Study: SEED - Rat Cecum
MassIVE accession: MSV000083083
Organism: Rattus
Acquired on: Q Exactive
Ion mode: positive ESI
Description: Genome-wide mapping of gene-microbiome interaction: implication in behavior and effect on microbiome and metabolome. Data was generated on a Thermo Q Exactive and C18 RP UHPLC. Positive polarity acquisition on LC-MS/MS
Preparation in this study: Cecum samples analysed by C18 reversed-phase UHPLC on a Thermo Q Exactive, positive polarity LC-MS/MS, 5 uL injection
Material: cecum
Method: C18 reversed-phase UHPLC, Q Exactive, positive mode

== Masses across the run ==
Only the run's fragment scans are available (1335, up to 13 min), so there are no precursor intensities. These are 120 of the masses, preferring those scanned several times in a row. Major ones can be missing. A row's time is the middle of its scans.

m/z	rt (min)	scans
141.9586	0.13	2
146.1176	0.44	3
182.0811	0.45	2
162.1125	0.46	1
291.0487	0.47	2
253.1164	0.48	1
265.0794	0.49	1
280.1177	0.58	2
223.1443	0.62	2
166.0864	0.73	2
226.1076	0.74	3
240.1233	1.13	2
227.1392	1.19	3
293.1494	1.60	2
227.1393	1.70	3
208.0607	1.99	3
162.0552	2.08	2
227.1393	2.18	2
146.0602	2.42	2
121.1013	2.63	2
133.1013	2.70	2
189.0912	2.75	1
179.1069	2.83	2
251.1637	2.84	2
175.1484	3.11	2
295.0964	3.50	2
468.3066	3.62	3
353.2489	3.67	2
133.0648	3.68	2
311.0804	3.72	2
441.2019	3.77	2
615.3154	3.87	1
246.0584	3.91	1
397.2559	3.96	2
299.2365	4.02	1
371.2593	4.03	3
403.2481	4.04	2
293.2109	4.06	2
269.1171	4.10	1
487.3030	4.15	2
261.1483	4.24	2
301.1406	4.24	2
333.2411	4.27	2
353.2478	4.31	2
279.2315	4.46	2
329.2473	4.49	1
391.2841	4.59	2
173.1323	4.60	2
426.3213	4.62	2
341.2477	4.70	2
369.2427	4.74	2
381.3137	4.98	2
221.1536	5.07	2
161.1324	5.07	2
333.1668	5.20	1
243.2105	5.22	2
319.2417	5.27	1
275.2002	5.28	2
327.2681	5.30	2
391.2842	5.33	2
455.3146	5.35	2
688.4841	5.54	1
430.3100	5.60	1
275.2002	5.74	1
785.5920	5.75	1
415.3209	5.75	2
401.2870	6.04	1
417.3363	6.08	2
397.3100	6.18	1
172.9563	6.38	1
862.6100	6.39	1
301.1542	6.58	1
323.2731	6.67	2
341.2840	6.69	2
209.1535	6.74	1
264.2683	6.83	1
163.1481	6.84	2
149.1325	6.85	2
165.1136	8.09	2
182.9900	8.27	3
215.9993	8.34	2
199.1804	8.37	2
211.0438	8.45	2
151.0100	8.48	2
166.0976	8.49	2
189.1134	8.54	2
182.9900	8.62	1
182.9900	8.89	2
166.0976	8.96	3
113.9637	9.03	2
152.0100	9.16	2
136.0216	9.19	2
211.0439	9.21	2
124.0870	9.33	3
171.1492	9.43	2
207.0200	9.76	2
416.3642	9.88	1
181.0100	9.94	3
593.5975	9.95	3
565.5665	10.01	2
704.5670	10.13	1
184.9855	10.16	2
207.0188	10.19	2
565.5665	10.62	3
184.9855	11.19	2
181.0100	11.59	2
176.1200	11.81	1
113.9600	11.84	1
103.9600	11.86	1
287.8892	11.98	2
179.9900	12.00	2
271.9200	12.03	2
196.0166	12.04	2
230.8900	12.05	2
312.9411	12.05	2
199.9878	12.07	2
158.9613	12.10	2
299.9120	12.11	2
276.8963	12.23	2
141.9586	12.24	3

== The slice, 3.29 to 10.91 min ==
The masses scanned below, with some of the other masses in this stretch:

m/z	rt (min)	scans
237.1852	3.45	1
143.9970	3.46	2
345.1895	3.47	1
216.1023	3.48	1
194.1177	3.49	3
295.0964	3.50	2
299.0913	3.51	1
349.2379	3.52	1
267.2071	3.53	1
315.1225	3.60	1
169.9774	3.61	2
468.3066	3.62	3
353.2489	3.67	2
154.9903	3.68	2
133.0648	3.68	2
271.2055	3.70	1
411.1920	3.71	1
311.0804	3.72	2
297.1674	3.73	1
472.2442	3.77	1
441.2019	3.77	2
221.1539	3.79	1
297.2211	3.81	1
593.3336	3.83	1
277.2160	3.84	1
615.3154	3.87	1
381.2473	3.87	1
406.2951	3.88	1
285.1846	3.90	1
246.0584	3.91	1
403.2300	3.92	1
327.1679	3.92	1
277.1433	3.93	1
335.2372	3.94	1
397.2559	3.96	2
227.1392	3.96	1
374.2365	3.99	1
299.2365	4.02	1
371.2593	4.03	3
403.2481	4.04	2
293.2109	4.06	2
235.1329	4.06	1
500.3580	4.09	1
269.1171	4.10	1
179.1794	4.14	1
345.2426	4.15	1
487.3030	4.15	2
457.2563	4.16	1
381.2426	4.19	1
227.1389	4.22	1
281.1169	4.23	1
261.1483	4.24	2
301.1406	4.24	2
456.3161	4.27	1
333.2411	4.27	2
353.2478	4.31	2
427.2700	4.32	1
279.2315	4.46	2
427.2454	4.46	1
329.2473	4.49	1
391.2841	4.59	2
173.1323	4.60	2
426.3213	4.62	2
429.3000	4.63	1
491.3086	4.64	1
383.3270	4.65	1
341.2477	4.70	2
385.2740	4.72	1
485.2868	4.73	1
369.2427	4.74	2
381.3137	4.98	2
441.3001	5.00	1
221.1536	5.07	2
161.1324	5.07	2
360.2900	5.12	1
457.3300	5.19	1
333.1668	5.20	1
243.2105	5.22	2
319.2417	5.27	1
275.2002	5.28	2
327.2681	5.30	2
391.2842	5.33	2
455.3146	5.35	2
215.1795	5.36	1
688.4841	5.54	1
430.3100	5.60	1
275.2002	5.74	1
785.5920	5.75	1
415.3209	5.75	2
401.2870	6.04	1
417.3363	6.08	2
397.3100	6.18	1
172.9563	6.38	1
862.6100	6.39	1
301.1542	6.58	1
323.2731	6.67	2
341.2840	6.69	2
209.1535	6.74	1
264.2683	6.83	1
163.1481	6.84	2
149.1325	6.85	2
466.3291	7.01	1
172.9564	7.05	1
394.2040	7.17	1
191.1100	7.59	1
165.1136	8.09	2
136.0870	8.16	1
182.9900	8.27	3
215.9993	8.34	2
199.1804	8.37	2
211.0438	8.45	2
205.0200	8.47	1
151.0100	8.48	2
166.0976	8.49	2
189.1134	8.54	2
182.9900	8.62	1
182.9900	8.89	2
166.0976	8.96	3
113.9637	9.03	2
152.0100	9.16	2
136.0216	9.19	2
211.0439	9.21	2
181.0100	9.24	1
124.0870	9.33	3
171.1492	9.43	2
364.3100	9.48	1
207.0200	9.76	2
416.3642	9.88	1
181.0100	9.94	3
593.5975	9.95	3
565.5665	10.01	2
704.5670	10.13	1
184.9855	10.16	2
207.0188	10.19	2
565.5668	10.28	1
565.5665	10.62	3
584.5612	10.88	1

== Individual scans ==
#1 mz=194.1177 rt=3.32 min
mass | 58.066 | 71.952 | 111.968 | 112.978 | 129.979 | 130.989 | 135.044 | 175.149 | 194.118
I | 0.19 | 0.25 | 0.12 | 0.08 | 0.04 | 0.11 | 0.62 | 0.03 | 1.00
Ion C11H16NO2+, likely [M]+ of C11H16NO2; structure open. Estimated probability 0.81.
Peak formulas, by exact mass:
  194.118: precursor
  135.044: C8H7O2+ loss of C3H9N
  58.066: C3H8N+ loss of C8H8O2
Possible structures for C11H16NO2 [M]+ (probability):
  0.48 (4-carboxyphenyl)methyl-trimethylazanium, C[N+](C)(C)Cc1ccc(C(=O)O)cc1
  0.03 (3-carboxyphenyl)methyl-trimethylazanium, C[N+](C)(C)Cc1cccc(C(=O)O)c1
  0.49 not listed

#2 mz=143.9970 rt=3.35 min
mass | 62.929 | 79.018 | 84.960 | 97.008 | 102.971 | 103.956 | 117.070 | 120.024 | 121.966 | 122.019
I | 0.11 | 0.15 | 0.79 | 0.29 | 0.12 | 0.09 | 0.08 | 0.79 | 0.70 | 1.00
Small ions: 79.018 C5H3O+.

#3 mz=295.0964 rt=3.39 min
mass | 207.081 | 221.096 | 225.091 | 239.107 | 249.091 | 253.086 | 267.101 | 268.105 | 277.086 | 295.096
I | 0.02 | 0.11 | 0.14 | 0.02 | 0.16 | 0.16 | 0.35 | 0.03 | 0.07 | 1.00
The ion is C18H15O4+. Estimated probability 1.00.
Peak formulas, by exact mass:
  295.096: precursor
  277.086: C18H13O3+ loss of H2O
  267.101: C17H15O3+ loss of CO
  253.086: C16H13O3+ loss of C2H2O
  249.091: C17H13O2+ loss of CH2O2
  239.107: C16H15O2+ loss of C2O2
  225.091: C15H13O2+ loss of C3H2O2
  221.096: C16H13O+ loss of C2H2O3
  207.081: C15H11O+ loss of C3H4O3

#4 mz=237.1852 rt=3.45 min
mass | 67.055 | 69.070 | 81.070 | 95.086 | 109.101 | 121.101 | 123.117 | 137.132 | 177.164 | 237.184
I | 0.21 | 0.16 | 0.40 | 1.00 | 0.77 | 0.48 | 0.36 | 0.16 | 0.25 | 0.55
The ion is C15H25O2+. Estimated probability 1.00.
Peak formulas, by exact mass:
  237.184: precursor
  177.164: C13H21+ loss of C2H4O2
  137.132: C10H17+ loss of C5H8O2
  123.117: C9H15+ loss of C6H10O2
  121.101: C9H13+ loss of C6H12O2
  109.101: C8H13+ loss of C7H12O2
  95.086: C7H11+ loss of C8H14O2
  81.070: C6H9+ loss of C9H16O2
  69.070: C5H9+ loss of C10H16O2
  67.055: C5H7+ loss of C10H18O2

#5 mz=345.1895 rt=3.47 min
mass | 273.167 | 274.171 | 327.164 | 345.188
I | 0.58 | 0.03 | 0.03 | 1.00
Ion C15H30NaO7+, likely [M+Na]+ of C15H30O7; structure open. Estimated probability 0.98.
Peak formulas, by exact mass:
  345.188: precursor
  273.167: C12H26NaO5+ loss of C3H4O2
Possible structures for C15H30O7 [M+Na]+ (probability):
  0.22 CC(O)COC(C)COC(C)COC(C)COCCC(=O)O
  0.12 CC(O)COC(C)COC(C)COC(C)COC(C)C(=O)O (in silico)
  0.07 CCCCOCCOCCOCCOCCOCCC(=O)O
  0.59 not listed

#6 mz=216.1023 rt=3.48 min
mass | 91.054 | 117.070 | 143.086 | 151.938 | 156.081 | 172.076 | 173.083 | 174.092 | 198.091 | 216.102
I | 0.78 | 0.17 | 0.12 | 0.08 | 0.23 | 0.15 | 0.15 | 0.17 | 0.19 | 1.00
The ion is C13H14NO2+. Estimated probability 0.99.
Peak formulas, by exact mass:
  216.102: precursor
  198.091: C13H12NO+ loss of H2O
  174.092: C11H12NO+ loss of C2H2O
  173.083: C11H11NO+•
  172.076: C11H10NO+ loss of C2H4O
  156.081: C11H10N+ loss of C2H4O2
  143.086: C11H11+ loss of C2H3NO2
  117.070: C9H9+ loss of C4H5NO2
  91.054: C7H7+ loss of C6H7NO2

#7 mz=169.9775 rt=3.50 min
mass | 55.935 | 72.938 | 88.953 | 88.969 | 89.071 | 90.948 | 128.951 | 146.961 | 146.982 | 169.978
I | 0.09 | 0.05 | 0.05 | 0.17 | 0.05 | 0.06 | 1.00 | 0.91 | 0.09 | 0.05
Likely inorganic or metal-containing ion. Estimated probability 0.80.

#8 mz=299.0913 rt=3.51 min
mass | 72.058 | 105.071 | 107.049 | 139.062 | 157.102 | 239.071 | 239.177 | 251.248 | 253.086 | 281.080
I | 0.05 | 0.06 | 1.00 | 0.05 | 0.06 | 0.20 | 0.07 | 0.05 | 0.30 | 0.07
Ion C17H15O5+, likely [M+H]+ of C17H14O5; structure open. Estimated probability 0.85.
Peak formulas, by exact mass:
  281.080: C17H13O4+ loss of H2O
  253.086: C16H13O3+ loss of CH2O2
  239.071: C15H11O3+ loss of C2H4O2
  107.049: C7H7O+ loss of C10H8O4
Possible structures for C17H14O5 [M+H]+ (probability):
  0.49 O=C1C=C(c2ccc(O)cc2O)C(Cc2ccc(O)cc2)O1
  0.04 O=C(O)C=C1c2ccc(O)cc2OC1Cc1ccc(O)cc1
  0.03 O=C1OC(Cc2ccc(O)cc2)C(c2ccc(O)cc2)=C1O
  0.44 not listed

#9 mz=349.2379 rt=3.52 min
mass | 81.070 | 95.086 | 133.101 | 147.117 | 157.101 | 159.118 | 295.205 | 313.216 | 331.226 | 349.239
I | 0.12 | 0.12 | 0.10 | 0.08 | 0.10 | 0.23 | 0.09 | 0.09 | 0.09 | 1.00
[M+H]+ of C21H32O4; best candidate, uncertain: Alfadolone, CC12CC(=O)C3C(CCC4CC(O)CCC43C)C1CCC2C(=O)CO. Estimated probability 0.63. Likely class: Steroids and steroid derivatives.
Peak formulas, by exact mass:
  349.239: precursor
  331.226: C21H31O3+ loss of H2O
  313.216: C21H29O2+ loss of 2 H2O
  295.205: C21H27O+ loss of 3 H2O
  159.118: C12H15+ loss of C9H18O4
  157.101: C12H13+ loss of C9H20O4
  147.117: C11H15+
  133.101: C10H13+
  95.086: C7H11+
  81.070: C6H9+
Possible structures for C21H32O4 [M+H]+ (probability):
  0.63 Alfadolone, CC12CC(=O)C3C(CCC4CC(O)CCC43C)C1CCC2C(=O)CO
  0.05 CC(=O)C1(O)CCC2C3CCC4CC(O)CCC4(C)C3C(=O)CC21C
  0.04 CC12CCC(O)CC1CCC1C2CCC2(C)C1CC1OC12C(=O)CO
  0.28 not listed

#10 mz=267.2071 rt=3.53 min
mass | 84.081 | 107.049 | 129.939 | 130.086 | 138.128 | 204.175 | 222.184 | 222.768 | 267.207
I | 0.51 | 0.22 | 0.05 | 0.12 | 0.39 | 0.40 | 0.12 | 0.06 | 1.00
Ion C15H27N2O2+, likely [M+H]+ of C15H26N2O2; structure open. Estimated probability 0.94. Likely class: Carboxylic acids and derivatives.
Peak formulas, by exact mass:
  267.207: precursor
  222.184: C14H24NO+ loss of CH3NO
  204.175: C14H22N+ loss of CH5NO2
  138.128: C9H16N+ loss of C6H11NO2
  130.086: C6H12NO2+ loss of C9H15N
  107.049: C7H7O+ loss of C8H20N2O
  84.081: C5H10N+ loss of C10H17NO2
Possible structures for C15H26N2O2 [M+H]+ (probability):
  0.37 2-amino-6-(2-pentylpyrrol-1-yl)hexanoic acid, CCCCCc1cccn1CCCCC(N)C(=O)O
  0.03 CCCC=CCC=CC=NCCCCC(N)C(=O)O (in silico)
  0.60 not listed

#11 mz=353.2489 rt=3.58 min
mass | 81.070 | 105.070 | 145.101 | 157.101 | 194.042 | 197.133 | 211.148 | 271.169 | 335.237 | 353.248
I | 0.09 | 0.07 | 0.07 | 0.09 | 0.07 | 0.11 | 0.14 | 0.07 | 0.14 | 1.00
The ion is C24H33O2+. A better scan would help confirm this. Estimated probability 0.91.
Peak formulas, by exact mass:
  353.248: precursor
  335.237: C24H31O+ loss of H2O
  271.169: C18H23O2+ loss of C6H10
  211.148: C16H19+ loss of C8H14O2
  197.133: C15H17+ loss of C9H16O2
  157.101: C12H13+ loss of C12H20O2
  145.101: C11H13+
  105.070: C8H9+
  81.070: C6H9+

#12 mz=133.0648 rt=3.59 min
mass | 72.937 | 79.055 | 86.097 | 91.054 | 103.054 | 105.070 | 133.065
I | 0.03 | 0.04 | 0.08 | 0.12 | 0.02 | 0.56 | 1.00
Neutral losses: CO to 105.070, C2H2O to 91.054. Small ions: 105.070 C8H9+, 91.054 C7H7+, 86.097 C5H12N+, 79.055 C6H7+.

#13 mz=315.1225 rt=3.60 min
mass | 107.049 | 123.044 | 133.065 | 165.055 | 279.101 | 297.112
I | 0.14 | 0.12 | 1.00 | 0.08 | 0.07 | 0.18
Ion C18H19O5+, likely [M+H]+ of C18H18O5; structure open. Estimated probability 0.99.
Peak formulas, by exact mass:
  297.112: C18H17O4+ loss of H2O
  279.101: C18H15O3+ loss of 2 H2O
  165.055: C9H9O3+ loss of C9H10O2
  133.065: C9H9O+ loss of C9H10O4
  123.044: C7H7O2+ loss of C11H12O3
  107.049: C7H7O+
Possible structures for C18H18O5 [M+H]+ (probability):
  0.26 5-Hydroxyenterolactone, O=C1OCC(Cc2cccc(O)c2)C1Cc1cc(O)cc(O)c1
  0.10 4'-Hydroxyenterolactone, O=C1OCC(Cc2ccc(O)c(O)c2)C1Cc1cccc(O)c1
  0.08 4-Hydroxyenterolactone, O=C1OCC(Cc2cccc(O)c2)C1Cc1ccc(O)c(O)c1
  0.04 6'-Hydroxyenterolactone, O=C1OCC(Cc2cc(O)ccc2O)C1Cc1cccc(O)c1
  0.04 6-Hydroxyenterolactone, O=C1OCC(Cc2cccc(O)c2)C1Cc1cc(O)ccc1O
  0.48 not listed

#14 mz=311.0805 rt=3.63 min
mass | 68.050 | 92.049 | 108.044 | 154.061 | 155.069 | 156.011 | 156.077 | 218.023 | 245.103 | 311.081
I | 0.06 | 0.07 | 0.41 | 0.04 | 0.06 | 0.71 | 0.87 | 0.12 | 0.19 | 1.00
Level 2: Sulfadimethoxine | C12H14N4O4S | [M+H]+ | COc1cc(NS(=O)(=O)c2ccc(N)cc2)nc(OC)n1 Ambiguous: Sulfadoxine (COc1ncnc(NS(=O)(=O)c2ccc(N)cc2)c1OC) fits too.
Peak formulas, by exact mass:
  311.081: precursor
  245.103: C12H13N4O2+ loss of H2O2S
  218.023: C6H8N3O4S+ loss of C6H7N
  156.077: C6H10N3O2+ loss of C6H5NO2S
  156.011: C6H6NO2S+ loss of C6H9N3O2
  154.061: C6H8N3O2+ loss of C6H7NO2S
  108.044: C6H6NO+
  92.049: C6H6N+

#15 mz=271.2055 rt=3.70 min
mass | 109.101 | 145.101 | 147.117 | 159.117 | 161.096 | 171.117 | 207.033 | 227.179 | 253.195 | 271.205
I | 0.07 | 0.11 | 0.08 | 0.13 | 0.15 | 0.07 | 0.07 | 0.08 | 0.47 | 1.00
The ion is C19H27O+. Estimated probability 1.00.
Peak formulas, by exact mass:
  271.205: precursor
  253.195: C19H25+ loss of H2O
  227.179: C17H23+ loss of C2H4O
  171.117: C13H15+ loss of C6H12O
  161.096: C11H13O+ loss of C8H14
  159.117: C12H15+ loss of C7H12O
  147.117: C11H15+ loss of C8H12O
  145.101: C11H13+ loss of C8H14O
  109.101: C8H13+ loss of C11H14O

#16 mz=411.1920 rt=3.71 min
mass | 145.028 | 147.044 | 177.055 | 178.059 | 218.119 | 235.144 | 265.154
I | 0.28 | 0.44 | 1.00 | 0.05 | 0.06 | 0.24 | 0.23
[M+H]+ of C23H26N2O5, probably COc1cc(C=CC(=O)NCCCCNC(=O)C=Cc2ccc(O)cc2)ccc1O. Estimated probability 0.72.
Peak formulas, by exact mass:
  265.154: C14H21N2O3+ loss of C9H6O2
  235.144: C13H19N2O2+ (piece *NCCCCNC(=O)C=Cc1ccc(O)cc1)
  218.119: C13H16NO2+ (piece *CCCCNC(=O)C=Cc1ccc(O)cc1)
  177.055: C10H9O3+ feruloyl acylium
  147.044: C9H7O2+ coumaroyl acylium
  145.028: C9H5O2+
Possible structures for C23H26N2O5 [M+H]+ (probability):
  0.72 COc1cc(C=CC(=O)NCCCCNC(=O)C=Cc2ccc(O)cc2)ccc1O
  0.04 Coumaroyl feruloylputrescine, COc1cc(C=CC(=O)N(CCCCN)C(=O)C=Cc2ccc(O)cc2)ccc1O
  0.24 not listed

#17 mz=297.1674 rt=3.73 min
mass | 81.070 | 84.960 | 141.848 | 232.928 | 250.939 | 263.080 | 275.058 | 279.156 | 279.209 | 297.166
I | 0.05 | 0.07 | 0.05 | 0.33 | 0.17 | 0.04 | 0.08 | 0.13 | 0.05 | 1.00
Likely inorganic or metal-containing ion. Estimated probability 0.80.

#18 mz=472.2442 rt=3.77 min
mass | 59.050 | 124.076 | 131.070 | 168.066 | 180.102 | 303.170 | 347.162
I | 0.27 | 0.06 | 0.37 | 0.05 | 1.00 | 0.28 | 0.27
Small ions: 131.070 C6H11O3+, 124.076 C7H10NO+, 59.050 C3H7O+.

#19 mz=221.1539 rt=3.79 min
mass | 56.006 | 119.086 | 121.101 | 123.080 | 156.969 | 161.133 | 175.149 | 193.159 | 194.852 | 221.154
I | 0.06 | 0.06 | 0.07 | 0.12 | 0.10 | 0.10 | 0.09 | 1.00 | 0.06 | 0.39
Tentative composition C14H21O2+. Estimated probability 0.58.
Peak formulas, by exact mass:
  221.154: precursor
  193.159: C13H21O+ loss of CO
  175.149: C13H19+ loss of CH2O2
  161.133: C12H17+ loss of C2H4O2
  123.080: C8H11O+ loss of C6H10O
  121.101: C9H13+ loss of C5H8O2
  119.086: C9H11+ loss of C5H10O2

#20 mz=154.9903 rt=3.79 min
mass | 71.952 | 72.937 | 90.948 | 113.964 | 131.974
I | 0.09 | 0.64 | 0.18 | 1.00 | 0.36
Likely inorganic or metal-containing ion. Estimated probability 0.80.

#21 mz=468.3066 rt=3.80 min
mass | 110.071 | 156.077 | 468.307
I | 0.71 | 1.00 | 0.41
The ion is C24H42N3O6+. Estimated probability 0.93.
Peak formulas, by exact mass:
  468.307: precursor
  156.077: C6H10N3O2+
  110.071: C5H8N3+

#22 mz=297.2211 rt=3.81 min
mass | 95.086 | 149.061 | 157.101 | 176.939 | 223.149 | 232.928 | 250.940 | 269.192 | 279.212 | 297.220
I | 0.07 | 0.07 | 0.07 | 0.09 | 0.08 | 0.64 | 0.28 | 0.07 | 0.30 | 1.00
The ion is C21H29O+. A better scan would help confirm this.

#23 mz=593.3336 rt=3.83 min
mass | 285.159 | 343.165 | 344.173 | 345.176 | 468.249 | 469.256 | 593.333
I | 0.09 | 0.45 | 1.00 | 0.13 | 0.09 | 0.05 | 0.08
Ion C33H45N4O6+, likely [M+H]+ of C33H44N4O6; structure open. Estimated probability 0.74.
Peak formulas, by exact mass:
  593.333: precursor
  468.249: C26H34N3O5+ loss of C7H11NO
  344.173: C19H24N2O4+•
  343.165: C19H23N2O4+
  285.159: C17H21N2O2+
Possible structures for C33H44N4O6 [M+H]+ (probability):
  0.16 CCC1=C(C)C(Cc2[nH]c(C=C3N=C(CC4NC(=O)C(C)C4CC)C(C)=C3CCC(=O)O)c(CCC(=O)O)c2C)NC1=O (in silico)
  0.84 not listed

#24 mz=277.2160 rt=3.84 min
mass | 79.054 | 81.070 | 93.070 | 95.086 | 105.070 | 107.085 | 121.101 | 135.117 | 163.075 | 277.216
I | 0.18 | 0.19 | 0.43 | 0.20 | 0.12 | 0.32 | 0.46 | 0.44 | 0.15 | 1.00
The ion is C18H29O2+. Estimated probability 1.00. Likely class: Fatty Acyls.
Peak formulas, by exact mass:
  277.216: precursor
  163.075: C10H11O2+ loss of C8H18
  135.117: C10H15+ loss of C8H14O2
  121.101: C9H13+ loss of C9H16O2
  107.085: C8H11+ loss of C10H18O2
  105.070: C8H9+ loss of C10H20O2
  95.086: C7H11+ loss of C11H18O2
  93.070: C7H9+ loss of C11H20O2
  81.070: C6H9+ loss of C12H20O2
  79.054: C6H7+ loss of C12H22O2

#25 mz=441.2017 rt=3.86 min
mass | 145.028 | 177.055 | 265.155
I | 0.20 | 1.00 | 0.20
[M+H]+ of C24H28N2O6. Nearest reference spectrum Diferuloyl putrescine, COc1cc(C=CC(=O)NCCCCNC(=O)C=Cc2ccc(O)c(OC)c2)ccc1O; the fit is partial, so an isomer is as likely.
Peak formulas, by exact mass:
  265.155: C14H21N2O3+ loss of C10H8O3
  177.055: C10H9O3+
  145.028: C9H5O2+

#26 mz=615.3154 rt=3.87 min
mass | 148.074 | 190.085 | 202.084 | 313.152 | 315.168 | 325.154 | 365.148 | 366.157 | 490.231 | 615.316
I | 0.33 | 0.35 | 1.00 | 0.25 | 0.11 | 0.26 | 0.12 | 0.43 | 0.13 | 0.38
Appears at about the same time as scan 23, and the two masses fit one molecule, C33H44N4O6, as [M+H]+ there and [M+Na]+ here. [M+Na]+ of C33H44N4O6; best candidate, uncertain: Urobilinogen, CCC1=C(C)C(Cc2[nH]c(Cc3[nH]c(CC4NC(=O)C(C)=C4CC)c(C)c3CCC(=O)O)c(CCC(=O)O)c2C)NC1=O. Estimated probability 0.69.
Peak formulas, by exact mass:
  615.316: precursor
  490.231: C26H33N3NaO5+ loss of C7H11NO
  366.157: C22H21N3NaO+
  325.154: C19H21N2O3+
  315.168: C16H24N2NaO3+
  313.152: C16H22N2NaO3+
  202.084: C10H13NNaO2+
  148.074: C7H11NNaO+
Possible structures for C33H44N4O6 [M+Na]+ (probability):
  0.69 Urobilinogen, CCC1=C(C)C(Cc2[nH]c(Cc3[nH]c(CC4NC(=O)C(C)=C4CC)c(C)c3CCC(=O)O)c(CCC(=O)O)c2C)NC1=O
  0.08 CCC1=C(C)C(Cc2[nH]c(Cc3[nH]c(CC4NC(=O)C(CC)=C4C)c(C)c3CCC(=O)O)c(CCC(=O)O)c2C)NC1=O
  0.23 not listed

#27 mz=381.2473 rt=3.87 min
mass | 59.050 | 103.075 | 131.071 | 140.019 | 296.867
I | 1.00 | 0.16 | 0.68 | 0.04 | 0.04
Ion C18H37O8+, likely [M+H]+ of C18H36O8; structure open. Estimated probability 0.96.
Peak formulas, by exact mass:
  131.071: C6H11O3+
  103.075: C5H11O2+
  59.050: C3H7O+
Possible structures for C18H36O8 [M+H]+ (probability):
  0.18 CC(O)COC(C)COC(C)COC(C)COC(C)COC(C)C(=O)O (in silico)
  0.05 CC(O)COC(C)COC(C)COC(C)C(=O)OC(C)COC(C)CO
  0.03 CC(O)COC(C)COC(C)COC(C)COC(C)COCCC(=O)O
  0.74 not listed

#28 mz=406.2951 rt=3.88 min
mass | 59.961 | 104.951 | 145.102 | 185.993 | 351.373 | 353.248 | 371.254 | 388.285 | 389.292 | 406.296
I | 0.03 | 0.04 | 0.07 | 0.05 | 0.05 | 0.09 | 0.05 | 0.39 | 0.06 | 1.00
The ion is C24H40NO4+. Estimated probability 0.99.
Peak formulas, by exact mass:
  406.296: precursor
  389.292: C24H39NO3+•
  388.285: C24H38NO3+ loss of H2O
  353.248: C24H33O2+ loss of 2 H2O + NH3
  145.102: C11H13+
Possible structures for C24H39NO4 [M+H]+ (probability):
  0.11 CC(CCC(=O)O)C1CCC2C3C(O)CC4CC(N)CCC4(C)C3CC(=O)C12C
  0.08 CC(CCC(=O)O)C1CCC2C3CCC4CC(O)CCC4(C)C3CC(=O)NC12C
  0.07 CC(CCC(=O)O)C1CCC2C3NC(=O)CC4CC(O)CCC4(C)C3CCC12C
  0.04 CC(CCC(=O)O)C1CCC2C3C(=NO)CC4CC(O)CCC4(C)C3CCC12C
  0.04 CC(CCC(N)=O)C1CCC2C3C(O)CC4CC(O)CCC4(C)C3CC(=O)C12C
  0.66 not listed

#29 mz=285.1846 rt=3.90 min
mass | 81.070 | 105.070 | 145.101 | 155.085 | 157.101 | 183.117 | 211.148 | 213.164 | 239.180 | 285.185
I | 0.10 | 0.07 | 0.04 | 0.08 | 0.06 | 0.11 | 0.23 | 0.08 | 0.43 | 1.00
The ion is C19H25O2+. Estimated probability 1.00.
Peak formulas, by exact mass:
  285.185: precursor
  239.180: C18H23+ loss of CH2O2
  213.164: C16H21+ loss of C3H4O2
  211.148: C16H19+ loss of C3H6O2
  183.117: C14H15+ loss of C5H10O2
  157.101: C12H13+ loss of C7H12O2
  155.085: C12H11+ loss of C7H14O2
  145.101: C11H13+ loss of C8H12O2
  105.070: C8H9+ loss of C11H16O2
  81.070: C6H9+

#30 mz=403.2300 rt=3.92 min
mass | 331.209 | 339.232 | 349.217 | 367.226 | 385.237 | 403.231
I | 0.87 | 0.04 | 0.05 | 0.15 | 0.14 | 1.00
Elutes with scan 27, and the two masses fit one molecule, C18H36O8, as [M+H]+ there and [M+Na]+ here. So this ion is probably C18H36NaO8+.
Peak formulas, by exact mass:
  403.231: precursor
  331.209: C15H32NaO6+ loss of C3H4O2

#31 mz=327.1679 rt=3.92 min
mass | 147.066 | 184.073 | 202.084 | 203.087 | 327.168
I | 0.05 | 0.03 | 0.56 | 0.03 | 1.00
Tentative composition C17H24N2NaO3+. Estimated probability 0.69.
Peak formulas, by exact mass:
  327.168: precursor
  202.084: C10H13NNaO2+ loss of C7H11NO

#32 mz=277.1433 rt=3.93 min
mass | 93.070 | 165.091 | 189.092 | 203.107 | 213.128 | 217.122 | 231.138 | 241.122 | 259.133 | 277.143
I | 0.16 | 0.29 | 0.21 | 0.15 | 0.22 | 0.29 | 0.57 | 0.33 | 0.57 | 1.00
The ion is C16H21O4+. Estimated probability 0.99.
Peak formulas, by exact mass:
  277.143: precursor
  259.133: C16H19O3+ loss of H2O
  241.122: C16H17O2+ loss of 2 H2O
  231.138: C15H19O2+ loss of CH2O2
  217.122: C14H17O2+ loss of C2H4O2
  213.128: C15H17O+ loss of CH2O2 + H2O
  203.107: C13H15O2+ loss of C3H6O2
  189.092: C12H13O2+ loss of C4H8O2
  165.091: C10H13O2+ loss of C6H8O2
  93.070: C7H9+ loss of C9H12O4
Possible structures (probability):
  0.11 CC1=C(C)C(=O)C(CCC2(C)CCC(=O)O2)=C(C)C1=O as [M+H]+
  0.07 CC(=CCC1=C(C)C(=O)C(C)=C(C)C1=O)CCC(=O)O as [M+H]+
  0.06 Tocopheronic acid, CC1=C(C)C(=O)C(CCC(C)(O)CCC(=O)O)=C(C)C1=O as [M+H-H2O]+
  0.76 not listed

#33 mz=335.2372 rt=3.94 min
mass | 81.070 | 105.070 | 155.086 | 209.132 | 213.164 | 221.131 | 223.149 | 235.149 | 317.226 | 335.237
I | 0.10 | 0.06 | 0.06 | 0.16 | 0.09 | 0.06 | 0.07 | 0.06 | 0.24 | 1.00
Tentative composition C24H31O+. Estimated probability 0.72.
Peak formulas, by exact mass:
  335.237: precursor
  317.226: C24H29+ loss of H2O
  235.149: C18H19+ loss of C6H12O
  223.149: C17H19+ loss of C7H12O
  213.164: C16H21+ loss of C8H10O
  209.132: C16H17+ loss of C8H14O
  155.086: C12H11+ loss of C12H20O
  105.070: C8H9+
  81.070: C6H9+

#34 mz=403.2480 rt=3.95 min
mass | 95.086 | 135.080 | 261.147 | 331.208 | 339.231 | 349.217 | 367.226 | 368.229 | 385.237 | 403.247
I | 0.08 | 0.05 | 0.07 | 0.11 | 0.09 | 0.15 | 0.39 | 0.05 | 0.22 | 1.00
The ion is C24H35O5+. Estimated probability 1.00.
Peak formulas, by exact mass:
  403.247: precursor
  385.237: C24H33O4+ loss of H2O
  367.226: C24H31O3+ loss of 2 H2O
  349.217: C24H29O2+ loss of 3 H2O
  339.231: C23H31O2+ loss of CH2O2 + H2O
  135.080: C9H11O+
  95.086: C7H11+

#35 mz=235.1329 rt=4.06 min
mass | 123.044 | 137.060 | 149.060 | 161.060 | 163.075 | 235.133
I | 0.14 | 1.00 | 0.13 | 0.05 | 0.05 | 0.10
The ion is C14H19O3+. Estimated probability 0.99.
Peak formulas, by exact mass:
  235.133: precursor
  163.075: C10H11O2+ loss of C4H8O
  161.060: C10H9O2+ loss of C4H10O
  149.060: C9H9O2+ loss of C5H10O
  137.060: C8H9O2+ loss of C6H10O
  123.044: C7H7O2+ loss of C7H12O

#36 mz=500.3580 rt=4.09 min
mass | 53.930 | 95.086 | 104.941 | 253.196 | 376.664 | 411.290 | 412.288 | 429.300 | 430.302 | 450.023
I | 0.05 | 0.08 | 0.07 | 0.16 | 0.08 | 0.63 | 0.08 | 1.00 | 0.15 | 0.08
Ion C27H50NO7+, likely [M+NH4]+ of C27H46O7; structure open. Estimated probability 0.96.
Peak formulas, by exact mass:
  429.300: C27H41O4+
  411.290: C27H39O3+
  95.086: C7H11+
Possible structures for C27H46O7 [M+NH4]+ (probability):
  0.09 CC(CCC(O)C(C)C(=O)O)C1CCC2C3C(O)CC4CC(O)CC(O)C4(C)C3CC(O)C12C
  0.06 CC(CCC(O)C(C)C(=O)O)C1CCC2C3C(O)C(O)C4CC(O)CCC4(C)C3CC(O)C12C
  0.85 not listed

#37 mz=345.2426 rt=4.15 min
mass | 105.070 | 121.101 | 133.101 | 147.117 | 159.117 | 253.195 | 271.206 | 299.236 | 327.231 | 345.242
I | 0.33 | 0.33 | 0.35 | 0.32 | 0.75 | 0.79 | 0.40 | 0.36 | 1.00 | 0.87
Level 3: related to the [M+H-2H2O]+ ion of 3-alpha-7-beta-12-keto, CC(CCC(=O)O)C1CCC2C3C(O)CC4CC(O)CCC4(C)C3CC(=O)C12C, with -C2H2 (-26.0157 Da). That gives C22H33O3+. The formula is firmer than the structure.
Peak formulas, by exact mass:
  345.242: precursor
  327.231: C22H31O2+ loss of H2O
  299.236: C21H31O+ loss of CH2O2
  253.195: C19H25+ loss of C3H8O3
  159.117: C12H15+ loss of C10H18O3
  147.117: C11H15+ loss of C11H18O3
  133.101: C10H13+
  121.101: C9H13+
  105.070: C8H9+

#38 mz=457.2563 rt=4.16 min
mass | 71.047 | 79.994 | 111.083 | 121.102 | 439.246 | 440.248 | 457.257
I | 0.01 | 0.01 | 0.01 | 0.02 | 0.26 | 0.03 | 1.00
The ion is C25H38NaO6+. Estimated probability 0.94.
Peak formulas, by exact mass:
  457.257: precursor
  439.246: C25H36NaO5+ loss of H2O
  121.102: C9H13+

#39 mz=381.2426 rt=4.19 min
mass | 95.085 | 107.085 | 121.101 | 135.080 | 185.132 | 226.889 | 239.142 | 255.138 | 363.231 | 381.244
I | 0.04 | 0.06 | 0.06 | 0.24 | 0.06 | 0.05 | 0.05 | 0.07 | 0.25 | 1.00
The ion is C25H33O3+. Estimated probability 0.99.
Peak formulas, by exact mass:
  381.244: precursor
  363.231: C25H31O2+ loss of H2O
  255.138: C17H19O2+ loss of C8H14O
  185.132: C14H17+ loss of C11H16O3
  135.080: C9H11O+
  121.101: C9H13+
  107.085: C8H11+
  95.085: C7H11+

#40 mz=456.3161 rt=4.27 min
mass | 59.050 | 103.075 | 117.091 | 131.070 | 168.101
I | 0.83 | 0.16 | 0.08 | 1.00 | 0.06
Ion C21H46NO9+, likely [M+NH4]+ of C21H42O9; structure open. Estimated probability 0.99.
Peak formulas, by exact mass:
  131.070: C6H11O3+
  117.091: C6H13O2+
  103.075: C5H11O2+
  59.050: C3H7O+
Possible structures for C21H42O9 [M+NH4]+ (probability):
  0.15 CC(O)COC(C)COC(C)COC(C)COC(C)COC(C)COC(C)C(=O)O (in silico)
  0.05 CC(O)COC(C)COC(C)COC(C)COC(C)COC(C)COCCC(=O)O
  0.80 not listed

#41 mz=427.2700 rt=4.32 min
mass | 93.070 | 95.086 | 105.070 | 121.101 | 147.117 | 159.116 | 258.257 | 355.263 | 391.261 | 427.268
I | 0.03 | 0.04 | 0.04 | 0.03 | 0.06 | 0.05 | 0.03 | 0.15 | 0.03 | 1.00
Ranked ion formulas (unconfirmed): C24H35N4O3+ 0.44. Small ions: 159.116 C12H15+, 147.117 C11H15+, 121.101 C9H13+, 105.070 C8H9+, 95.086 C7H11+, 93.070 C7H9+.

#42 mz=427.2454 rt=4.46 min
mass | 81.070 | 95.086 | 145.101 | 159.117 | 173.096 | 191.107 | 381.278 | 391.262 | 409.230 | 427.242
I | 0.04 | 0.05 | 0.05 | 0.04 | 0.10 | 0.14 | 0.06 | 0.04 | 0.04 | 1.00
Small ions: 145.101 C11H13+, 95.086 C7H11+, 81.070 C6H9+.

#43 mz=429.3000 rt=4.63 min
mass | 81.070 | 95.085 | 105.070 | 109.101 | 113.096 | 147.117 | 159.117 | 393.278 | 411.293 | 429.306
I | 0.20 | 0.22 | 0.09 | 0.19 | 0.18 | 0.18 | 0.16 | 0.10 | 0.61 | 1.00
Small ions: 159.117 C12H15+, 147.117 C11H15+, 113.096 C7H13O+, 109.101 C8H13+, 105.070 C8H9+, 95.085 C7H11+, 81.070 C6H9+.

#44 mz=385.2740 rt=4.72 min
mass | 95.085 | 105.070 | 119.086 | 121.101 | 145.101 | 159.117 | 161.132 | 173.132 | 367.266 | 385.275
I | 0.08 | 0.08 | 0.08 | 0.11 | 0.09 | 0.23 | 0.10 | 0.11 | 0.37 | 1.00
The ion is C25H37O3+. Estimated probability 0.97.
Peak formulas, by exact mass:
  385.275: precursor
  173.132: C13H17+
  161.132: C12H17+
  159.117: C12H15+
  145.101: C11H13+
  121.101: C9H13+
  119.086: C9H11+
  105.070: C8H9+
  95.085: C7H11+

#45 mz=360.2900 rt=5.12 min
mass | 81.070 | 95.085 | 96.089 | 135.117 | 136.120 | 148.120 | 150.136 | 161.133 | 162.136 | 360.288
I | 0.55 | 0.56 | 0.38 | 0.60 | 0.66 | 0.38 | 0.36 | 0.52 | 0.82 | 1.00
Tentative composition C23H38NO2+. A better scan would help confirm this.

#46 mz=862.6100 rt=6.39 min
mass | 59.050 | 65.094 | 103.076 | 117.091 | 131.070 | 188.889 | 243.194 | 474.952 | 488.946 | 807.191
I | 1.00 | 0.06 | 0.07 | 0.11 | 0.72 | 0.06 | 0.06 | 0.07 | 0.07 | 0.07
Small ions: 131.070 C6H11O3+, 117.091 C6H13O2+, 103.076 C5H11O2+, 59.050 C3H7O+.

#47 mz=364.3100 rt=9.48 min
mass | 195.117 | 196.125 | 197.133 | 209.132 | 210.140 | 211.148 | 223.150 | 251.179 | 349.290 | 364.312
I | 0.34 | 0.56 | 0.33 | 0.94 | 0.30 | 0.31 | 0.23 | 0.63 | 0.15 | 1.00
Not annotated.

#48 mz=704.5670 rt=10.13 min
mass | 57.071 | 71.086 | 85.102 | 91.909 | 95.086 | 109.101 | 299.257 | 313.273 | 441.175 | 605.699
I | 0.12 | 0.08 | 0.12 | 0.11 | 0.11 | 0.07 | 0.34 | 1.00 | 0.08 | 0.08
Tentative composition C39H78NO9+. Estimated probability 0.56.
Peak formulas, by exact mass:
  313.273: C19H37O3+
  299.257: C18H35O3+
  109.101: C8H13+
  95.086: C7H11+
  85.102: C6H13+
  71.086: C5H11+
  57.071: C4H9+

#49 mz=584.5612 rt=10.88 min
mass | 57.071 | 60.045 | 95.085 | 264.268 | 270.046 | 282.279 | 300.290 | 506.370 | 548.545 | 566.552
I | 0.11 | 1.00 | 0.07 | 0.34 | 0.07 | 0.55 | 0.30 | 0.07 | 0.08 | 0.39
Ion C36H74NO4+, likely [M+H]+ of C36H73NO4; structure open. Estimated probability 0.94.
Peak formulas, by exact mass:
  566.552: C36H72NO3+ loss of H2O
  300.290: C18H38NO2+
  282.279: C18H36NO+
  264.268: C18H34N+
  95.085: C7H11+
  60.045: C2H6NO+
  57.071: C4H9+

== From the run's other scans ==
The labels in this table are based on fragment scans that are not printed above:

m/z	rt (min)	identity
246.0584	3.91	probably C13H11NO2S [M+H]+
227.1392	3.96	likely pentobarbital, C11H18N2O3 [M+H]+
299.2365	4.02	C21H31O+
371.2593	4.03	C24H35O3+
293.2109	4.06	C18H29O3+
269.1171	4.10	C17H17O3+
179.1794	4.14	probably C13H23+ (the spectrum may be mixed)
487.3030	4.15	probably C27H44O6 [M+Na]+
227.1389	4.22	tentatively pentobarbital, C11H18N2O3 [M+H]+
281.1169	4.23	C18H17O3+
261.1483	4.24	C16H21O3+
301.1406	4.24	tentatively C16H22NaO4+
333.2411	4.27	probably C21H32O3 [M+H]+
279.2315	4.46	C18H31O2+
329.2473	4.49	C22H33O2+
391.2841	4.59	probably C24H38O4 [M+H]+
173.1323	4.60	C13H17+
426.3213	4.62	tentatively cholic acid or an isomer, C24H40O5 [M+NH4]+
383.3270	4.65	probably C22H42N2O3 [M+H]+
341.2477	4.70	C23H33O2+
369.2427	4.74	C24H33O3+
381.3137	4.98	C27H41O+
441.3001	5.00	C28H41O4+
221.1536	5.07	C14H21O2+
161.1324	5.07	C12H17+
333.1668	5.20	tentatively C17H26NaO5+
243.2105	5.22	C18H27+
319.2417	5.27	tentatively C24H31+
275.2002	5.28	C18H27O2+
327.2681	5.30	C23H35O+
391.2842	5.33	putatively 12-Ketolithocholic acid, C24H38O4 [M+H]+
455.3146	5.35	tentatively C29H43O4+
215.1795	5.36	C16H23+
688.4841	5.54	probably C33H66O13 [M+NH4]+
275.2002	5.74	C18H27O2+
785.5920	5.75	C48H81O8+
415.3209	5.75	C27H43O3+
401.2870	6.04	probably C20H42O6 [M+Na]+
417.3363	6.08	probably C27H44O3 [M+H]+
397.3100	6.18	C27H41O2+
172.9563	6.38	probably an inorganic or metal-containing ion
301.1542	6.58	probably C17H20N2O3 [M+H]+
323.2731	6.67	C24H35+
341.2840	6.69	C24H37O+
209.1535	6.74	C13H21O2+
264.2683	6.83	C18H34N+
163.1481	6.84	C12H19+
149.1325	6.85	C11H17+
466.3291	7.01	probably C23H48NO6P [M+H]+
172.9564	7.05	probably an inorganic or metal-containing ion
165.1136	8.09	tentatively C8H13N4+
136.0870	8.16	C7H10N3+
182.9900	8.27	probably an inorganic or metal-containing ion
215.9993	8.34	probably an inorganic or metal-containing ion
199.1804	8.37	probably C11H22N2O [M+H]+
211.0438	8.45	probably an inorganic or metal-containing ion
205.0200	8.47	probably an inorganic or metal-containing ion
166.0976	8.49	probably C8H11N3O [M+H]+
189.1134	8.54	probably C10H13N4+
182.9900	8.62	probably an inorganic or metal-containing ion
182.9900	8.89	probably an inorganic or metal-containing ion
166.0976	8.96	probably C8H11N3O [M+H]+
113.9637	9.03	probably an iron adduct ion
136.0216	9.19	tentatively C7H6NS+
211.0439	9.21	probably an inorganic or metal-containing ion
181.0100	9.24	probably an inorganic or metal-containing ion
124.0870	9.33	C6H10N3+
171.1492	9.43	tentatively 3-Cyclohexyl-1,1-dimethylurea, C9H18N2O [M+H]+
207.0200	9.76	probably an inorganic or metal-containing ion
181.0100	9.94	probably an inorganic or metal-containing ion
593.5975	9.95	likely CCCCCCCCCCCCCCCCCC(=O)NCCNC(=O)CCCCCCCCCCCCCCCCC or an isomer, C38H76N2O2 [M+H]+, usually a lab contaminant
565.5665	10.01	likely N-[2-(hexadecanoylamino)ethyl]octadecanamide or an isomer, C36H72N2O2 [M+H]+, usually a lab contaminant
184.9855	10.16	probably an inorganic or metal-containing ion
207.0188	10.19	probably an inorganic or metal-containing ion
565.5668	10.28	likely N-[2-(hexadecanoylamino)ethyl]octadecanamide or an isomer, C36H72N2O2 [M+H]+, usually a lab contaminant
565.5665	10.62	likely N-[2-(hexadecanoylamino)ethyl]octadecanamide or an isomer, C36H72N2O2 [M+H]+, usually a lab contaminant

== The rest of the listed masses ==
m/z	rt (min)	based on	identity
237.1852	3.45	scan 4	C15H25O2+
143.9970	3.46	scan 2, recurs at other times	unlabelled (perhaps background, or a peak's tail)
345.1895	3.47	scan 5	probably C15H30O7 [M+Na]+
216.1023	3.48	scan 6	C13H14NO2+
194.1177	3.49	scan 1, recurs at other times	probably C11H16NO2 [M]+ (perhaps background, or a peak's tail)
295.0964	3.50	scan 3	C18H15O4+
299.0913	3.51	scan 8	probably C17H14O5 [M+H]+
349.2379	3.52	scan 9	tentatively Alfadolone, C21H32O4 [M+H]+
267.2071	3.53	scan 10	probably C15H26N2O2 [M+H]+
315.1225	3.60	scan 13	probably C18H18O5 [M+H]+
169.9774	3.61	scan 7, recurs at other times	probably an inorganic or metal-containing ion (perhaps background, or a peak's tail)
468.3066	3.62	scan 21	C24H42N3O6+
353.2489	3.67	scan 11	probably C24H33O2+
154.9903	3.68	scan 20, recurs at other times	probably an inorganic or metal-containing ion (perhaps background, or a peak's tail)
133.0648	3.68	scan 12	unlabelled
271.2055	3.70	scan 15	C19H27O+
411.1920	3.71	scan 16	likely COc1cc(C=CC(=O)NCCCCNC(=O)C=Cc2ccc(O)cc2)ccc1O, C23H26N2O5 [M+H]+
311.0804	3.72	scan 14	putatively Sulfadimethoxine or an isomer, C12H14N4O4S [M+H]+, often an added standard
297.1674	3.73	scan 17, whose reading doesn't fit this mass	unlabelled
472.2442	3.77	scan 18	unlabelled
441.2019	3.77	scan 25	tentatively Diferuloyl putrescine or an isomer, C24H28N2O6 [M+H]+
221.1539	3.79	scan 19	tentatively C14H21O2+
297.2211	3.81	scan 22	probably C21H29O+
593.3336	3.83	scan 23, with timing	probably [M+H]+ of the molecule that gives 615.3154 (tentatively Urobilinogen)
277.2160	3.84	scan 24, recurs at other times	C18H29O2+ (perhaps background, or a peak's tail)
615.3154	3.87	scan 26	tentatively Urobilinogen, C33H44N4O6 [M+Na]+
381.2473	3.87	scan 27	probably C18H36O8 [M+H]+
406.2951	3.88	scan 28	C24H40NO4+
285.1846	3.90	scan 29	C19H25O2+
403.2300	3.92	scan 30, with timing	probably [M+Na]+ of the molecule that gives 381.2473 (C18H36O8)
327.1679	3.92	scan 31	tentatively C17H24N2NaO3+
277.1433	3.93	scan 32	C16H21O4+
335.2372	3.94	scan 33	tentatively C24H31O+
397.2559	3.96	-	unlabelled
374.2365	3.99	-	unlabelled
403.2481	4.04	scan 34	C24H35O5+
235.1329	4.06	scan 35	C14H19O3+
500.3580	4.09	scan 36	probably C27H46O7 [M+NH4]+
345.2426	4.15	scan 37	C22H33O3+
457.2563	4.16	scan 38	C25H38NaO6+
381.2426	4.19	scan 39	C25H33O3+
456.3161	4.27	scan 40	probably C21H42O9 [M+NH4]+
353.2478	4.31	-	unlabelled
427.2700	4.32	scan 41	unlabelled
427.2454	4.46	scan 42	unlabelled
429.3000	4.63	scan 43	unlabelled
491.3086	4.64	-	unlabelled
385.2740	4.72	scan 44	C25H37O3+
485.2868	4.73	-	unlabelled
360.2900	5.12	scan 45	tentatively C23H38NO2+
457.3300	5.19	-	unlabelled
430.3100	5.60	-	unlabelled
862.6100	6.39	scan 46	unlabelled
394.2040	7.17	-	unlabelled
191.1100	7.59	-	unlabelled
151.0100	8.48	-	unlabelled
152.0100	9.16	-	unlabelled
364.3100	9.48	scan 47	unlabelled
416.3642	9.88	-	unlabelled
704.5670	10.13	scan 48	tentatively C39H78NO9+
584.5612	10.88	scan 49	probably C36H73NO4 [M+H]+

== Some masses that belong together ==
- At 3.87 min, 2 masses probably come from one molecule, tentatively Urobilinogen (C33H44N4O6): 615.3154 [M+Na]+ and 593.3336 [M+H]+.
- At 3.87 min, 2 masses probably come from one molecule, C18H36O8: 381.2473 [M+H]+ and 403.2300 [M+Na]+.